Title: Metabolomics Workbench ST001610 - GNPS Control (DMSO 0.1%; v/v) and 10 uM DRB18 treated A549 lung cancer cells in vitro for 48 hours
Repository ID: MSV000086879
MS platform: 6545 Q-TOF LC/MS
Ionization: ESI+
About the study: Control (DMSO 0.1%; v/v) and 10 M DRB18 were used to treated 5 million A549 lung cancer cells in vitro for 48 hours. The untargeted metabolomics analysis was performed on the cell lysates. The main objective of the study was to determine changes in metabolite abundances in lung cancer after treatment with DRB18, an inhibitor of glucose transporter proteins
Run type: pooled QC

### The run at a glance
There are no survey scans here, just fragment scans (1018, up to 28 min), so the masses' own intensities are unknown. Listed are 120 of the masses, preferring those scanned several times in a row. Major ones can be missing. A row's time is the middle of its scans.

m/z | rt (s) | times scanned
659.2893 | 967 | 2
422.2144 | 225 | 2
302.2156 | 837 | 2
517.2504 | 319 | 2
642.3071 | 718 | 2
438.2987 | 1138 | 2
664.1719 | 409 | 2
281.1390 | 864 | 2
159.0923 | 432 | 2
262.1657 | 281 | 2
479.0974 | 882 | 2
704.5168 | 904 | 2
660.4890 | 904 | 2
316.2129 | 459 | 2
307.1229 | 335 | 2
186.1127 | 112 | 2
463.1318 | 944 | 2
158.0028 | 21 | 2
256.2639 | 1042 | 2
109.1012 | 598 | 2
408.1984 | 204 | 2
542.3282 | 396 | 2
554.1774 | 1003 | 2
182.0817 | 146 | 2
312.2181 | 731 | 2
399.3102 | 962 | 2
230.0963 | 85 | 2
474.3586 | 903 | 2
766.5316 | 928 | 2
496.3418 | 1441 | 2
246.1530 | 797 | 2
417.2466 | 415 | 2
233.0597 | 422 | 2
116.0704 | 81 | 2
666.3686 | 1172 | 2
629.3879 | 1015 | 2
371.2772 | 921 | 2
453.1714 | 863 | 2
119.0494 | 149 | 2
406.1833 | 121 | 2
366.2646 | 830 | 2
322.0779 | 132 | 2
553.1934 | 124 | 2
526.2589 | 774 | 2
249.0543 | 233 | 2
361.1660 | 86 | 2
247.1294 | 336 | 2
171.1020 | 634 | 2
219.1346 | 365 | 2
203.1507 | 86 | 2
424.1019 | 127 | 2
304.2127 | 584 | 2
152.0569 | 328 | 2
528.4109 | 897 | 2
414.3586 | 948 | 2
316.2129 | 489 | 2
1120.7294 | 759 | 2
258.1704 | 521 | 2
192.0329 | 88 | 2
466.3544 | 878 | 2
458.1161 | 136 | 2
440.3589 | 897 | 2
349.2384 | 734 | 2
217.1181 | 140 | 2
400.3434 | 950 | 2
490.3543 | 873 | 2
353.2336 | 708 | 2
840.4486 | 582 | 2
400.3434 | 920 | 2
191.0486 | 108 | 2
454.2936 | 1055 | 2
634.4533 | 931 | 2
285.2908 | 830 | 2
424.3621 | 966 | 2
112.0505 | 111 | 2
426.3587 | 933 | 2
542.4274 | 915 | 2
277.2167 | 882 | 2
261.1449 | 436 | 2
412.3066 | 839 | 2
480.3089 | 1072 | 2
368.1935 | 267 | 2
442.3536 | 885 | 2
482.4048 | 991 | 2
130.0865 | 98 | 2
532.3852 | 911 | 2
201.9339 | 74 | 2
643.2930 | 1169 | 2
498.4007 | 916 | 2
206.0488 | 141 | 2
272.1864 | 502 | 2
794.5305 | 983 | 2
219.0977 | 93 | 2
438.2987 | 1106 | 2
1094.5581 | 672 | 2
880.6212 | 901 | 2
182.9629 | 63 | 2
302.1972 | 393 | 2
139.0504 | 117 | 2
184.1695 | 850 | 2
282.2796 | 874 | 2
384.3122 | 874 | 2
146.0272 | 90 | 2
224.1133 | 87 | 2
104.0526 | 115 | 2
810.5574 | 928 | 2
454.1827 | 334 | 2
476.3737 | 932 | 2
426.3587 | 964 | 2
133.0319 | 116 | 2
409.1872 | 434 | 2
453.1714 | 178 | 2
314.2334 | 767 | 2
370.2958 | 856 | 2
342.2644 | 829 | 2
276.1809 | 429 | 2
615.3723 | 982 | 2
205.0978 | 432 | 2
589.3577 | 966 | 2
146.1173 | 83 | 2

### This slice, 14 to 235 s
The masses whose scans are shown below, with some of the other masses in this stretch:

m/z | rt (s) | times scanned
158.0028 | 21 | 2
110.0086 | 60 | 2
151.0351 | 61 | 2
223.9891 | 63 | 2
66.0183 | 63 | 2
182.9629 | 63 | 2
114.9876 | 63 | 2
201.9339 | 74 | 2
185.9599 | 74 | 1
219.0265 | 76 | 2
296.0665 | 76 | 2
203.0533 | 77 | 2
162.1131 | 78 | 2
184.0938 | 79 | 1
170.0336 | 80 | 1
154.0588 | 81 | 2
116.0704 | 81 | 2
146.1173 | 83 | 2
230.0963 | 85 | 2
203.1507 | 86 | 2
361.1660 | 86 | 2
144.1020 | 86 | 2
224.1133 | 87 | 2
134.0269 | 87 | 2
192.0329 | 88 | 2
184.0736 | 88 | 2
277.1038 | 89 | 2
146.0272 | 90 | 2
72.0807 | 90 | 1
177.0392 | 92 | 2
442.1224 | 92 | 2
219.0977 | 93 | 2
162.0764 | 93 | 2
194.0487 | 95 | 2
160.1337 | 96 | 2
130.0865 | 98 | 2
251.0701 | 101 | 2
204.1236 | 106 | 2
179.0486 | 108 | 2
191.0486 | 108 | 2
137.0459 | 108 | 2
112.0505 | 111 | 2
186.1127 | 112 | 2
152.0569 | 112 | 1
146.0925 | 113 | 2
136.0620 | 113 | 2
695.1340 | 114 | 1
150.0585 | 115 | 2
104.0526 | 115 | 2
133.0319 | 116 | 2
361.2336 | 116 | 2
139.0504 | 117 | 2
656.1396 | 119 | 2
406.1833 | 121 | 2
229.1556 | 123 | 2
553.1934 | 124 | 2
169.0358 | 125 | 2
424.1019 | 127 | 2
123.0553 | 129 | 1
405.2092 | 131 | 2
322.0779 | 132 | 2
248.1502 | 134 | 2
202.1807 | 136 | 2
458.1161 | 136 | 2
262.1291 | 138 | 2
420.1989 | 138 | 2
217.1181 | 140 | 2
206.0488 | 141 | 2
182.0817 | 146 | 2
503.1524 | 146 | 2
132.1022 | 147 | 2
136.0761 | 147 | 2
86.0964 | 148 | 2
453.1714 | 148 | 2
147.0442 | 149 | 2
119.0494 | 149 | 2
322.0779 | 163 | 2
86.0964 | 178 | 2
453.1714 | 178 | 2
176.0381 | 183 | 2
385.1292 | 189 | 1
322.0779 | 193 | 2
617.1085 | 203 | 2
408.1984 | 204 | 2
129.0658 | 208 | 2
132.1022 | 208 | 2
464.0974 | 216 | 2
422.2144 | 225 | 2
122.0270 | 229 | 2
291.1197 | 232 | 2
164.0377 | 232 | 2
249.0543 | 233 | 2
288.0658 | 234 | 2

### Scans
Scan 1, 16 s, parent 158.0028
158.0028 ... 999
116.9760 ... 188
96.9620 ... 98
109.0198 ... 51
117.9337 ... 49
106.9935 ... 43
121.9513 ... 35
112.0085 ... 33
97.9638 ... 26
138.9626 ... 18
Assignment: Reads as inorganic or metal-containing ion. (p = 0.65)

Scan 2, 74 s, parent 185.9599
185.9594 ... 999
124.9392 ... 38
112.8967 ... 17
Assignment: Reads as inorganic or metal-containing ion. (p = 0.80)

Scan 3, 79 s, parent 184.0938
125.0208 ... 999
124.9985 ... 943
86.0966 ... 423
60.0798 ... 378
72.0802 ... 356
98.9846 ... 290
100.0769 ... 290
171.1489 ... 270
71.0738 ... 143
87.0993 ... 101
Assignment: Ion C7H15NNaO3+, likely [M+Na]+ of C7H15NO3; structure open. Another ion of the same compound would help confirm this. (p = 0.77).
Peaks: 60.0798 C3H10N+ (loss of C4H5NaO3); 72.0802 C4H10N+ (loss of C3H5NaO3); 86.0966 C5H12N+ (loss of C2H3NaO3); 125.0208 C4H6NaO3+ (loss of C3H9N)

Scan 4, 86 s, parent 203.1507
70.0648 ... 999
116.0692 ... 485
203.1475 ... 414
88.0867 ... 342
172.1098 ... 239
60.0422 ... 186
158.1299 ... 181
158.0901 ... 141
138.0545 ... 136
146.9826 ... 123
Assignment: Tentative composition C8H19N4O2+. The call may need more than this one scan. (p = 0.76).
Ranked candidates for C8H18N4O2 [M+H]+: 0.37 Symmetric dimethylarginine, CN=C(NC)NCCCC(N)C(=O)O; 0.09 N,N-dimethylarginine, [H]N=C(NCCCC(N)C(=O)O)N(C)C; 0.54 other
Peaks: 70.0648 C4H8N+ (loss of C4H11N3O2); 88.0867 C3H10N3+ (loss of C5H9NO2)

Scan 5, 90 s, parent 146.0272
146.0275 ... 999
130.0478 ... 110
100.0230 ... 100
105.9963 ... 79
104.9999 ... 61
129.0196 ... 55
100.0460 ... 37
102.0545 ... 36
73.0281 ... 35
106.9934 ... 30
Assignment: Ion formula C5H8NO2S+; adduct and structure open. Possibly formed in the source.

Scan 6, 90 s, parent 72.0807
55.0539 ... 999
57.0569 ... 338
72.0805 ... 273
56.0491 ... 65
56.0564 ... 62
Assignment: Ion C4H10N+, likely [M+H]+ of C4H9N; structure open. (p = 0.90).
Ranked candidates for C4H9N [M+H]+: 0.32 Pyrrolidine, C1CCNC1; 0.06 cyclopropyl(methanidyl)azanium, [CH2-][NH2+]C1CC1; 0.05 methanidyl(prop-2-enyl)azanium, C=CC[NH2+][CH2-]; 0.05 1-methanidylazetidin-1-ium, [CH2-][NH+]1CCC1; 0.04 N-methylprop-1-en-2-amine, C=C(C)NC; 0.48 other
Peaks: 55.0539 C4H7+ (loss of NH3); 56.0491 C3H6N+ (loss of CH4); 72.0805 precursor

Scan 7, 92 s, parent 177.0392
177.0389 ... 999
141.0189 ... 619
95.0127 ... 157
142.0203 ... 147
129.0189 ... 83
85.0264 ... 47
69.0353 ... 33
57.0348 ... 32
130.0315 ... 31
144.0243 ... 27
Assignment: Tentative composition C6H9O6+. The call may need more than this one scan. (p = 0.53).
Ranked candidates for C6H8O6 [M+H]+: 0.27 Ascorbic acid, O=C1OC(C(O)CO)C(O)=C1O; 0.06 3,4,5-trihydroxy-2-(hydroxymethyl)-2,3-dihydropyran-6-one, O=C1OC(CO)C(O)C(O)=C1O; 0.67 other
Peaks: 95.0127 C5H3O2+; 129.0189 C5H5O4+ (loss of CH4O2); 141.0189 C6H5O4+ (loss of 2 H2O); 177.0389 precursor

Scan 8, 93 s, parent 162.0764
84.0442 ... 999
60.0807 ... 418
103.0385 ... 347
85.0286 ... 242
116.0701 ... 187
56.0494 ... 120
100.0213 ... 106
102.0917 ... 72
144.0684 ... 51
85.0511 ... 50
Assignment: Tentatively Glutamic acid gamma methyl ester, COC(=O)CCC(N)C(=O)O (C6H11NO4, [M+H]+). (p = 0.67).
Ranked candidates for C6H11NO4 [M+H]+: 0.67 Glutamic acid gamma methyl ester, COC(=O)CCC(N)C(=O)O; 0.03 methyl glutamate, COC(=O)C(N)CCC(=O)O; 0.30 other
Peaks: 56.0494 C3H6N+ (loss of C3H6O4); 60.0807 C3H10N+ (loss of C3H2O4); 84.0442 C4H6NO+ (loss of C2H6O3); 85.0286 C4H5O2+ (loss of C2H7NO2); 103.0385 C4H7O3+ (loss of C2H5NO); 116.0701 C5H10NO2+ (loss of CH2O2)

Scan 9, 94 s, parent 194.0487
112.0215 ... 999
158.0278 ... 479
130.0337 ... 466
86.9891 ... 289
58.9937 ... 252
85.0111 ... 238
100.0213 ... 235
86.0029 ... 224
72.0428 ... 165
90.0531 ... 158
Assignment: Ion C6H12NO4S+, likely [M+H]+ of C6H11NO4S; structure open. (p = 0.88).
Ranked candidates for C6H11NO4S [M+H]+: 0.15 2-(1,2-dihydroxyethyl)-1,3-thiazolidine-4-carboxylic acid, O=C(O)C1CSC(C(O)CO)N1; 0.03 O=C(O)C1CSC(O)C(CO)N1 (in silico); 0.82 other
Peaks: 85.0111 C4H5S+ (loss of C2H7NO4); 86.9891 C3H3OS+ (loss of C3H9NO3); 100.0213 C4H6NS+ (loss of C2H6O4); 112.0215 C5H6NS+; 158.0278 C6H8NO2S+ (loss of 2 H2O)

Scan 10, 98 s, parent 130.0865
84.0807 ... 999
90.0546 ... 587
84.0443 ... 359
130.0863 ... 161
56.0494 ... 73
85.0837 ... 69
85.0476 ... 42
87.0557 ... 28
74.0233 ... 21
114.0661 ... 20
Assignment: Tentatively Pipecolic acid, O=C(O)C1CCCCN1 (C6H11NO2, [M+H]+). (p = 0.67). Class: Carboxylic acids and derivatives.
Ranked candidates for C6H11NO2 [M+H]+: 0.67 Pipecolic acid, O=C(O)C1CCCCN1; 0.33 other
Peaks: 56.0494 C3H6N+ (loss of C3H6O2); 84.0443 C4H6NO+ (loss of C2H6O); 84.0807 C5H10N+ (loss of CH2O2); 90.0546 C3H8NO2+ (loss of C3H4); 130.0863 precursor

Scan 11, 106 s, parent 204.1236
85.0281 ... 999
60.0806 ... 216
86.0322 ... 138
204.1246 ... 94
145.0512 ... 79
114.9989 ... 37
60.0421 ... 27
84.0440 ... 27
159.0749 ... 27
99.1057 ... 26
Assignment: Tentative composition C9H18NO4+. The call may need more than this one scan. (p = 0.62).
Peaks: 60.0806 C3H10N+ (loss of C6H8O4); 85.0281 C4H5O2+ (loss of C5H13NO2); 204.1246 precursor

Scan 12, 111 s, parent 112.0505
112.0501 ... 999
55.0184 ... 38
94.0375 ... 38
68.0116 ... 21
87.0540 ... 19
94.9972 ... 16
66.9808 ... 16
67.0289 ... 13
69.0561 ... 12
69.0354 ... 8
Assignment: Tentative composition C4H6N3O+.

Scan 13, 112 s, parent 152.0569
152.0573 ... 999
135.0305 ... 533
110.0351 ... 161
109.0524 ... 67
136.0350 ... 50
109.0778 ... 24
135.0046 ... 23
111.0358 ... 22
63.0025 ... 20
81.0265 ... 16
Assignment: Tentative composition C5H6N5O+. The call may need more than this one scan. (p = 0.70).
Peaks: 110.0351 C4H4N3O+ (loss of CH2N2); 135.0305 C5H3N4O+ (loss of NH3); 152.0573 precursor

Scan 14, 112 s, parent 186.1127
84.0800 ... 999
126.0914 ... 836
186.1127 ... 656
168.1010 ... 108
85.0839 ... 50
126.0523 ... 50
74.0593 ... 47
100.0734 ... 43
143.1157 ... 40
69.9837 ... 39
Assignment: Ion C9H16NO3+, likely [M+H]+ of C9H15NO3; structure open. (p = 0.80).
Peaks: 74.0593 C3H8NO+ (loss of C6H8O2); 84.0800 C5H10N+ (loss of C4H6O3); 126.0914 C7H12NO+ (loss of C2H4O2); 168.1010 C9H14NO2+ (loss of H2O); 186.1127 precursor

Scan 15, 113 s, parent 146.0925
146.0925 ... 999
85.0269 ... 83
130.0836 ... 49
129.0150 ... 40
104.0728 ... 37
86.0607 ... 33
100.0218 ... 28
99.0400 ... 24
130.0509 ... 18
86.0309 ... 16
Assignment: Ion formula C5H12N3O2+; adduct and structure open. This scan alone may not settle the call.

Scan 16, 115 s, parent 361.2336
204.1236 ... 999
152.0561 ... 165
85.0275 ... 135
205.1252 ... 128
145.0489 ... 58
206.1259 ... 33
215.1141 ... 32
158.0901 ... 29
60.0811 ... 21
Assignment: Fragments with one fitting formula: 85.0275 C4H5O2+. Formula candidates: C17H33N2O6+, score 0.46.

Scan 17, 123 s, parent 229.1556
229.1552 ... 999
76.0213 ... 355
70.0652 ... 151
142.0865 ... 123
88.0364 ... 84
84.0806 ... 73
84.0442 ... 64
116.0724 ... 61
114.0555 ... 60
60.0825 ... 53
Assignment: Tentative composition C11H21N2O3+. The call may need more than this one scan.

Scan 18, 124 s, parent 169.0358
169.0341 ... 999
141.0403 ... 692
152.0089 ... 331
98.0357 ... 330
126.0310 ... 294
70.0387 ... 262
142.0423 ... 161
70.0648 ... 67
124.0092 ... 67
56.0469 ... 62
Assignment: [M+H]+ of C5H4N4O3, probably Uric acid, O=c1[nH]c(=O)c2[nH]c(O)nc2[nH]1. This scan alone may not settle the call. (p = 0.83).
Ranked candidates for C5H4N4O3 [M+H]+: 0.83 Uric acid, O=c1[nH]c(=O)c2[nH]c(O)nc2[nH]1; 0.03 2,4-dihydro-1H-pyrazolo[4,3-d]pyrimidine-3,5,7-trione, O=c1[nH]c(=O)c2[nH][nH]c(=O)c2[nH]1; 0.14 other
Peaks: 98.0357 C3H4N3O+ (loss of C2HNO2); 141.0403 C4H5N4O2+ (loss of CO); 169.0341 precursor

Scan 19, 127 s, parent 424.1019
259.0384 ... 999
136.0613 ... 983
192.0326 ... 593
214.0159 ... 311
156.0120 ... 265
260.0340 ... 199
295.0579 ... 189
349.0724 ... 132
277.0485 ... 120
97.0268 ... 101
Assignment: Mass differences fit C5H7NO3 to 295.0579.

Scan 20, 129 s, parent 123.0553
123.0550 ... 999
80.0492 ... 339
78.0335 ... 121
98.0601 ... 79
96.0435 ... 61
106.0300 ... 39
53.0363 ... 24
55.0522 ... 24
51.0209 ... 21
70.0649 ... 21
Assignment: Mass differences fit HCN to 96.0435, HNCO to 80.0492, CH3NO to 78.0335. Formula candidates: C6H7N2O+, score 0.95. The first would be C6H6N2O as [M+H]+. Under C6H7N2O+: assigned product ions: 96.0435 C5H6NO+, 80.0492 C5H6N+, 78.0335 C5H4N+. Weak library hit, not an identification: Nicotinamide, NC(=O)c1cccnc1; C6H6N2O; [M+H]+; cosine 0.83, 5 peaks.

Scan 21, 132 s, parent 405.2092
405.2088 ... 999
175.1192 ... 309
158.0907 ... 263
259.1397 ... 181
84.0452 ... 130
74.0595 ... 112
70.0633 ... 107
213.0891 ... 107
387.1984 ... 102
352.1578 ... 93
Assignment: Tentative composition C15H29N6O7+. (p = 0.56).
Ranked candidates for C15H28N6O7 [M+H]+: 0.23 Glu-Thr-Arg, CC(O)C(NC(=O)C(N)CCC(=O)O)C(=O)NC(CCCN=C(N)N)C(=O)O; 0.04 Thr-Glu-Arg, CC(O)C(N)C(=O)NC(CCC(=O)O)C(=O)NC(CCCN=C(N)N)C(=O)O; 0.73 other
Peaks: 74.0595 C3H8NO+; 84.0452 C4H6NO+; 175.1192 C6H15N4O2+; 213.0891 C10H9N6+; 259.1397 C10H19N4O4+ (loss of C5H10N2O3); 387.1984 C15H27N6O6+ (loss of H2O); 405.2088 precursor

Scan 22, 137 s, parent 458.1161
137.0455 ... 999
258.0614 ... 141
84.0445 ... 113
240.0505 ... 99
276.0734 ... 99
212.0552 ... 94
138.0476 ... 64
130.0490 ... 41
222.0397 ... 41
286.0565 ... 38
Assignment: Ion C16H20N5O11+, likely [M+H]+ of C16H19N5O11; structure open. (p = 0.77).
Peaks: 84.0445 C4H6NO+; 130.0490 C5H8NO3+; 137.0455 C5H5N4O+; 276.0734 C11H10N5O4+ (loss of C5H10O7)

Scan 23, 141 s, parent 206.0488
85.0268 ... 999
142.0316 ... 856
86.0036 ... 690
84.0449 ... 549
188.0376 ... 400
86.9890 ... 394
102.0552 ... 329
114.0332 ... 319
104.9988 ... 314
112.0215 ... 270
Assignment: Tentative composition C7H12NO4S+. This scan alone may not settle the call.

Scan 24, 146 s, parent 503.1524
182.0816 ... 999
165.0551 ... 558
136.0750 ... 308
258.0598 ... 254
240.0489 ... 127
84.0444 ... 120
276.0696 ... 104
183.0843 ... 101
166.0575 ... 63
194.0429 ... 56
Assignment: Tentative composition C20H27N2O13+. (p = 0.58).
Ranked candidates for C20H26N2O13 [M+H]+: 0.13 O=C(O)CCC(NC(=O)C(O)C(O)C(O)C(O)C(=O)O)C(=O)NC(Cc1ccc(O)cc1)C(=O)O (in silico); 0.87 other
Peaks: 84.0444 C4H6NO+; 136.0750 C8H10NO+; 165.0551 C9H9O3+; 182.0816 C9H12NO3+; 240.0489 C10H10NO6+; 258.0598 C10H12NO7+; 276.0696 C10H14NO8+

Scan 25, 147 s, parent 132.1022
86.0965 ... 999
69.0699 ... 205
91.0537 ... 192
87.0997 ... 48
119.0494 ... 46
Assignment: Tentatively Leucine, CC(C)CC(N)C(=O)O or a related isomer (C6H13NO2, [M+H]+). (p = 0.59).
Peaks: 69.0699 C5H9+ (loss of CH5NO2); 86.0965 C5H12N+ (loss of CH2O2)

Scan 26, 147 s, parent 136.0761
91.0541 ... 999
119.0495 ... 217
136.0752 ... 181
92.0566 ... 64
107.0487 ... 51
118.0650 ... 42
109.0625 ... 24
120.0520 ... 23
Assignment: Ion formula C8H10NO+; adduct and structure open. Possibly formed in the source. (p = 1.00).
Peaks: 91.0541 C7H7+ (loss of CH3NO); 107.0487 C7H7O+ (loss of CH3N); 118.0650 C8H8N+ (loss of H2O); 119.0495 C8H7O+ (loss of NH3); 136.0752 precursor

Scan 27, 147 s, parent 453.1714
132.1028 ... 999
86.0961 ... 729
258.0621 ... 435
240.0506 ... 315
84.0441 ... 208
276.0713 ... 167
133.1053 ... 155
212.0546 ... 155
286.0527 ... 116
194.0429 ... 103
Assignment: Tentative composition C17H29N2O12+. (p = 0.70). Class: Carboxylic acids and derivatives.
Peaks: 84.0441 C4H6NO+; 86.0961 C5H12N+; 132.1028 C6H14NO2+; 212.0546 C9H10NO5+; 240.0506 C10H10NO6+; 258.0621 C10H12NO7+ (loss of C7H17NO5); 276.0713 C10H14NO8+ (loss of C7H15NO4)

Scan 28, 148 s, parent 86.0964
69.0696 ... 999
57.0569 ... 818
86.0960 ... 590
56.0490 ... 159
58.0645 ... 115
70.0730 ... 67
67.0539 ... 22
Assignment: Ion formula C5H12N+; adduct and structure open. (p = 0.95).
Peaks: 56.0490 C3H6N+ (loss of C2H6); 58.0645 C3H8N+ (loss of C2H4); 69.0696 C5H9+ (loss of NH3); 86.0960 precursor

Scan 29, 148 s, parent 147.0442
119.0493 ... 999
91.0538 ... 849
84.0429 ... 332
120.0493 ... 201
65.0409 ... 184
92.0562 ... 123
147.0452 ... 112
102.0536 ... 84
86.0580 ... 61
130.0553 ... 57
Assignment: Ion formula C9H7O2+; adduct and structure open. Possibly formed in the source. (p = 1.00).
Peaks: 91.0538 C7H7+ (loss of C2O2); 119.0493 C8H7O+ (loss of CO); 147.0452 precursor

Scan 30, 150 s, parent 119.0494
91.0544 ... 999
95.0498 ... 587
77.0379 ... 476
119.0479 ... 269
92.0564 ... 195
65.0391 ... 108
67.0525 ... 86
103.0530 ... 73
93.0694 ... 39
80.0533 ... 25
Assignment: Ion formula C8H7O+; adduct and structure open. Possibly formed in the source. (p = 0.91).
Peaks: 65.0391 C5H5+ (loss of C3H2O); 77.0379 C6H5+ (loss of C2H2O); 91.0544 C7H7+ (loss of CO); 119.0479 precursor

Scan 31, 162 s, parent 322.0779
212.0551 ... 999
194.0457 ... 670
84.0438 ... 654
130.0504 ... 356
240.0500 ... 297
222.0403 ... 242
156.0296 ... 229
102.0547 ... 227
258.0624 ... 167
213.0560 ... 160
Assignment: Ion C11H16NO10+, likely [M+H]+ of C11H15NO10; structure open. (p = 0.99).
Peaks: 84.0438 C4H6NO+; 102.0547 C4H8NO2+; 130.0504 C5H8NO3+ (loss of C6H8O7); 156.0296 C6H6NO4+ (loss of C5H10O6); 194.0457 C9H8NO4+; 212.0551 C9H10NO5+ (loss of C2H6O5); 222.0403 C10H8NO5+; 240.0500 C10H10NO6+

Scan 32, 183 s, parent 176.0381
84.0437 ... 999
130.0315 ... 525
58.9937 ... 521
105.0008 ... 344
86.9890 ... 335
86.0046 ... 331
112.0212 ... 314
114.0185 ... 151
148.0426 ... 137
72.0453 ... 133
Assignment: Ion formula C6H10NO3S+; adduct and structure open. (p = 1.00). Class: Carboxylic acids and derivatives.
Ranked candidates: 0.35 2-acetyl-1,3-thiazolidine-4-carboxylic acid, CC(=O)C1NC(C(=O)O)CS1 as [M+H]+; 0.04 2-(1,2-dihydroxyethyl)-1,3-thiazolidine-4-carboxylic acid, O=C(O)C1CSC(C(O)CO)N1 as [M+H-H2O]+; 0.03 O=CCC1NC(C(=O)O)CS1 as [M+H]+ (in silico); 0.58 other
Peaks: 72.0453 C3H6NO+ (loss of C3H4O2S); 84.0437 C4H6NO+ (loss of C2H4O2S); 86.9890 C3H3OS+ (loss of C3H7NO2); 105.0008 C3H5O2S+ (loss of C3H5NO); 112.0212 C5H6NS+ (loss of CH2O2 + H2O); 114.0185 C4H4NO3+ (loss of C2H6S); 130.0315 C5H8NOS+ (loss of CH2O2); 148.0426 C5H10NO2S+ (loss of CO)

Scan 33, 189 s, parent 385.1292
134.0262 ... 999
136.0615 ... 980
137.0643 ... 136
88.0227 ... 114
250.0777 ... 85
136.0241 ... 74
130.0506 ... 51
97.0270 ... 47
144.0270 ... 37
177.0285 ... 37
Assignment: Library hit: S-adenosylhomocysteine; C14H20N6O5S; [M+H]+; Nc1ncnc2c1ncn2C1OC(CSCCC(N)C(=O)O)C(O)C1O.
Peaks: 134.0262 C4H8NO2S+; 136.0615 C5H6N5+ protonated adenine

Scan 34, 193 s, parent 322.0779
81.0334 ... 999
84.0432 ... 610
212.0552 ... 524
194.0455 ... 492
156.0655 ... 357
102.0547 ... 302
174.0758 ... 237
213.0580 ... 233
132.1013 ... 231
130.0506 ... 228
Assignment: Tentative composition C11H16NO10+. The call may need more than this one scan. (p = 0.55).
Peaks: 81.0334 C5H5O+; 102.0547 C4H8NO2+; 130.0506 C5H8NO3+ (loss of C6H8O7); 156.0655 C7H10NO3+ (loss of C4H6O7); 174.0758 C7H12NO4+ (loss of C4H4O6); 194.0455 C9H8NO4+; 212.0552 C9H10NO5+ (loss of C2H6O5)

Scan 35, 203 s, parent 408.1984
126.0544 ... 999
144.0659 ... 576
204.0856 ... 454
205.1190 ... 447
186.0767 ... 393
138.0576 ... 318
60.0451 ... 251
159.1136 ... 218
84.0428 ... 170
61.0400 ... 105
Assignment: Ion C16H30N3O9+, likely [M+H]+ of C16H29N3O9; structure open. (p = 0.96).
Ranked candidates for C16H29N3O9 [M+H]+: 0.20 CC(=O)NC1C(OCC(N)C(=O)NC(C(=O)O)C(C)C)OC(CO)C(O)C1O (in silico); 0.80 other
Peaks: 60.0451 C2H6NO+; 126.0544 C6H8NO2+; 144.0659 C6H10NO3+; 159.1136 C7H15N2O2+; 186.0767 C8H12NO4+; 204.0856 C8H14NO5+; 205.1190 C8H17N2O4+

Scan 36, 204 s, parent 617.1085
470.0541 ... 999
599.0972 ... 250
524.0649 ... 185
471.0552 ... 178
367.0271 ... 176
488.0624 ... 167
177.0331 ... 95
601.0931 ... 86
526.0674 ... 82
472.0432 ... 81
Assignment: C26H15F2N10O7+ fits the precursor's mass; [M+H]+ of C26H14F2N10O7. Structure not assigned.
Peaks: 599.0972 C26H13F2N10O6+ (loss of H2O)

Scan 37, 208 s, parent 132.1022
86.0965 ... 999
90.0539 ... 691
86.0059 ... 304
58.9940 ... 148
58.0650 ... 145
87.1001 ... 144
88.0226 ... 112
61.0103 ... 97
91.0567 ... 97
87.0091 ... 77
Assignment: Ion C6H14NO2+, likely [M+H]+ of C6H13NO2; structure open. (p = 0.97). Class: Carboxylic acids and derivatives.
Ranked candidates for C6H13NO2 [M+H]+: 0.17 Leucine, CC(C)CC(N)C(=O)O; 0.04 Isoleucine, CCC(C)C(N)C(=O)O; 0.79 other
Peaks: 58.0650 C3H8N+ (loss of C3H6O2); 86.0965 C5H12N+ (loss of CH2O2); 90.0539 C3H8NO2+ (loss of C3H6)

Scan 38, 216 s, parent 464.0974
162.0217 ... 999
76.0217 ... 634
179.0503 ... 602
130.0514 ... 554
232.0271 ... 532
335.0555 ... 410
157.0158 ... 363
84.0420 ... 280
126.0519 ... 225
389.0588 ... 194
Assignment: Unassigned.

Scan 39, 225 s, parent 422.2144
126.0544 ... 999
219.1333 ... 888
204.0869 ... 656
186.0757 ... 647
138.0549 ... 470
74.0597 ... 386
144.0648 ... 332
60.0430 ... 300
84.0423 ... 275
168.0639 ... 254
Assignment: Ion C17H32N3O9+, likely [M+H]+ of C17H31N3O9; structure open. (p = 0.91).
Ranked candidates for C17H31N3O9 [M+H]+: 0.17 CC(=O)NC1C(OC(C)C(N)C(=O)NC(C(=O)O)C(C)C)OC(CO)C(O)C1O (in silico); 0.83 other
Peaks: 74.0597 C3H8NO+; 126.0544 C6H8NO2+; 138.0549 C7H8NO2+; 144.0648 C6H10NO3+; 186.0757 C8H12NO4+; 204.0869 C8H14NO5+; 219.1333 C9H19N2O4+

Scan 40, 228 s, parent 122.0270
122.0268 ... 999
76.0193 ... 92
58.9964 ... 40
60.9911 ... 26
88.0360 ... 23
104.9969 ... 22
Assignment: Ion formula C3H8NO2S+; adduct and structure open.

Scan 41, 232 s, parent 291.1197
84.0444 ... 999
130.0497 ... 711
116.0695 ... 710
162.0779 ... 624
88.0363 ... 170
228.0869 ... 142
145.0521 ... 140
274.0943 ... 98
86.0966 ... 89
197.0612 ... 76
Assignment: Ion C11H19N2O7+, likely [M+H]+ of C11H18N2O7; structure open. (p = 0.95).
Ranked candidates for C11H18N2O7 [M+H]+: 0.22 COC(=O)CCC(NC(=O)CCC(N)C(=O)O)C(=O)O (in silico); 0.78 other
Peaks: 84.0444 C4H6NO+; 86.0966 C5H12N+; 116.0695 C5H10NO2+ (loss of C6H9NO5); 130.0497 C5H8NO3+ (loss of C6H11NO4); 145.0521 C9H7NO+•; 162.0779 C9H10N2O+•; 228.0869 C10H14NO5+ (loss of CH5NO2)

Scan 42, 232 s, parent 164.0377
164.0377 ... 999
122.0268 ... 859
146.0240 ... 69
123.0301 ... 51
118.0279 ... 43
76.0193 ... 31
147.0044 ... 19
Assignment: Tentative composition C5H10NO3S+. The call may need more than this one scan. (p = 0.54).
Ranked candidates for C5H9NO3S [M+H]+: 0.34 N-acetyl-l-cysteine, CC(=O)NC(CS)C(=O)O; 0.66 other
Peaks: 122.0268 C3H8NO2S+ (loss of C2H2O); 164.0377 precursor

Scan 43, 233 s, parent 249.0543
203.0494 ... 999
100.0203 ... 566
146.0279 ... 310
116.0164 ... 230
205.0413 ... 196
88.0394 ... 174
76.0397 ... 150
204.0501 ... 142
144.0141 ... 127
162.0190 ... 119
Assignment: Ion C8H13N2O5S+, likely [M+H]+ of C8H12N2O5S; structure open. (p = 0.95).
Ranked candidates for C8H12N2O5S [M+H]+: 0.17 CC1(C(=O)O)NC(C(=O)NCC(=O)O)CS1 (in silico); 0.03 O=C(O)CNC(=O)C1CSCC(C(=O)O)N1 (in silico); 0.80 other
Peaks: 76.0397 C2H6NO2+ (loss of C6H7NO3S); 88.0394 C3H6NO2+ (loss of C5H7NO3S); 116.0164 C4H6NOS+ (loss of C4H7NO4); 146.0279 C5H8NO2S+ (loss of C3H5NO3); 203.0494 C7H11N2O3S+ (loss of CH2O2)

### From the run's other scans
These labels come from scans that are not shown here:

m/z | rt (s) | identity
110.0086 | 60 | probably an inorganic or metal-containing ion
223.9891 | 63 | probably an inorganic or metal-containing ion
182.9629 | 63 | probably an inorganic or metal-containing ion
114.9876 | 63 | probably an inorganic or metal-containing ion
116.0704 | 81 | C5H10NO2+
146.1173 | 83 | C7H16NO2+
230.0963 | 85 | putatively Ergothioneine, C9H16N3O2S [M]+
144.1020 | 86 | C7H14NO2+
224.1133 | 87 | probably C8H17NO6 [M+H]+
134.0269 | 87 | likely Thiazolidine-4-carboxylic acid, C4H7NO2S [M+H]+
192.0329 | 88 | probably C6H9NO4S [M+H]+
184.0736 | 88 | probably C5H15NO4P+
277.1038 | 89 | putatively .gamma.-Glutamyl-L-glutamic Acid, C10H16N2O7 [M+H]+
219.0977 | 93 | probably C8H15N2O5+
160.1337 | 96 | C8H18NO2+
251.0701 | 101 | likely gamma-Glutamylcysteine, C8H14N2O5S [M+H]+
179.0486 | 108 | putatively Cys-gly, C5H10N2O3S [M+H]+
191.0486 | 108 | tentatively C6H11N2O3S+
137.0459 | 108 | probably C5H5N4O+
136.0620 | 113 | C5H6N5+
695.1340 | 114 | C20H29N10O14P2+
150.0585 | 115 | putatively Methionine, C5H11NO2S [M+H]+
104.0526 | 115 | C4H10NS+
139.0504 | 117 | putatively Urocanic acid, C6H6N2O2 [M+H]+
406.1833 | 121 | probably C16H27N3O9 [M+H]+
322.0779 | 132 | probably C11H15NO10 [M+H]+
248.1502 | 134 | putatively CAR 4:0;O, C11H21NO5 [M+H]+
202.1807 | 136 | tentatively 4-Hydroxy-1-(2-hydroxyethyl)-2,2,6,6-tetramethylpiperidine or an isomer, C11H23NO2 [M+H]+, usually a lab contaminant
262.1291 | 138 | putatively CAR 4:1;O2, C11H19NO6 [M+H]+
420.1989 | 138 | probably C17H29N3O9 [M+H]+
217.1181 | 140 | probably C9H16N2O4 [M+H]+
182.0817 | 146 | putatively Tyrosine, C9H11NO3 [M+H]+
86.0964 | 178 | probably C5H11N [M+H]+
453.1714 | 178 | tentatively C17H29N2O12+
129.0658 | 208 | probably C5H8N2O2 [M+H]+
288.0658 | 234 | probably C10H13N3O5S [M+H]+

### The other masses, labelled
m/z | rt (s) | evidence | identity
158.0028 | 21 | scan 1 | probably an inorganic or metal-containing ion
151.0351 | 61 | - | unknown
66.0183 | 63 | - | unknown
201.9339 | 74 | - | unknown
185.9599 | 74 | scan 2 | probably an inorganic or metal-containing ion
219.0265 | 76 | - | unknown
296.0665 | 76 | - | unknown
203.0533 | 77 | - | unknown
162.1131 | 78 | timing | probably [M+H]+ of the molecule that gives 184.0938 (C7H15NO3)
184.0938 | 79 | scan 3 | probably C7H15NO3 [M+Na]+
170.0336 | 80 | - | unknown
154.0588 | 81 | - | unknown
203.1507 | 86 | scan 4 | tentatively C8H19N4O2+
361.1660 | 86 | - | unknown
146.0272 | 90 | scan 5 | probably C5H8NO2S+
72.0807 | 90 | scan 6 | probably C4H9N [M+H]+
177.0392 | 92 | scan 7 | tentatively C6H9O6+
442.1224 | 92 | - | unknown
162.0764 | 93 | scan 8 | tentatively Glutamic acid gamma methyl ester, C6H11NO4 [M+H]+
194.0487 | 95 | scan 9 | probably C6H11NO4S [M+H]+
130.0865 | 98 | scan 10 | tentatively Pipecolic acid, C6H11NO2 [M+H]+
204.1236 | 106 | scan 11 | tentatively C9H18NO4+
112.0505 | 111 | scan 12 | tentatively C4H6N3O+
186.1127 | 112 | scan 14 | probably C9H15NO3 [M+H]+
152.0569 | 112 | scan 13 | tentatively C5H6N5O+
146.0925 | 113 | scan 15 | probably C5H12N3O2+
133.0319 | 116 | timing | probably [M+H-NH3]+ of the molecule that gives 150.0585 (putatively Methionine)
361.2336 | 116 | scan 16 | unknown
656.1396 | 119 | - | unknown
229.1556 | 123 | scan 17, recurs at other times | tentatively C11H21N2O3+ (perhaps background, or a peak's tail)
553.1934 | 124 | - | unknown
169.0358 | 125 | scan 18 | likely Uric acid, C5H4N4O3 [M+H]+
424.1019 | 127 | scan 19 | unknown
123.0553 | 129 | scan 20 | unknown
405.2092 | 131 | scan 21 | tentatively C15H29N6O7+
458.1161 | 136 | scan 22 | probably C16H19N5O11 [M+H]+
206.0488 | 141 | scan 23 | tentatively C7H12NO4S+
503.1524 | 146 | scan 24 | tentatively C20H27N2O13+
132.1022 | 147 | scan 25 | tentatively Leucine or an isomer, C6H13NO2 [M+H]+
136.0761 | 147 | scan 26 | C8H10NO+
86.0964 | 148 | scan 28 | C5H12N+
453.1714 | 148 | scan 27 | tentatively C17H29N2O12+
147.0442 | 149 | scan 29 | C9H7O2+
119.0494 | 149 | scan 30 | C8H7O+
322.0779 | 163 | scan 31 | probably C11H15NO10 [M+H]+
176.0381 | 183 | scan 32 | C6H10NO3S+
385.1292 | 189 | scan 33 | putatively S-adenosylhomocysteine, C14H20N6O5S [M+H]+
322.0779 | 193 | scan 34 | tentatively C11H16NO10+
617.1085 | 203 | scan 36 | probably C26H14F2N10O7 [M+H]+
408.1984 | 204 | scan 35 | probably C16H29N3O9 [M+H]+
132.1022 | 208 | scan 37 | probably C6H13NO2 [M+H]+
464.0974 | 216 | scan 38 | unknown
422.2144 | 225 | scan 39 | probably C17H31N3O9 [M+H]+
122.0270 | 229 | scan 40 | probably C3H8NO2S+
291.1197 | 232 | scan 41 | probably C11H18N2O7 [M+H]+
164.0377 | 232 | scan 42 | tentatively C5H10NO3S+
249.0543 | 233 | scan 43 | probably C8H12N2O5S [M+H]+

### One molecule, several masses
- At 79 s, 2 masses probably come from one molecule, C7H15NO3: 184.0938 [M+Na]+ and 162.1131 [M+H]+.
- At 115 s, 2 masses probably come from one molecule, putatively Methionine (C5H11NO2S): 150.0585 [M+H]+ and 133.0319 [M+H-NH3]+.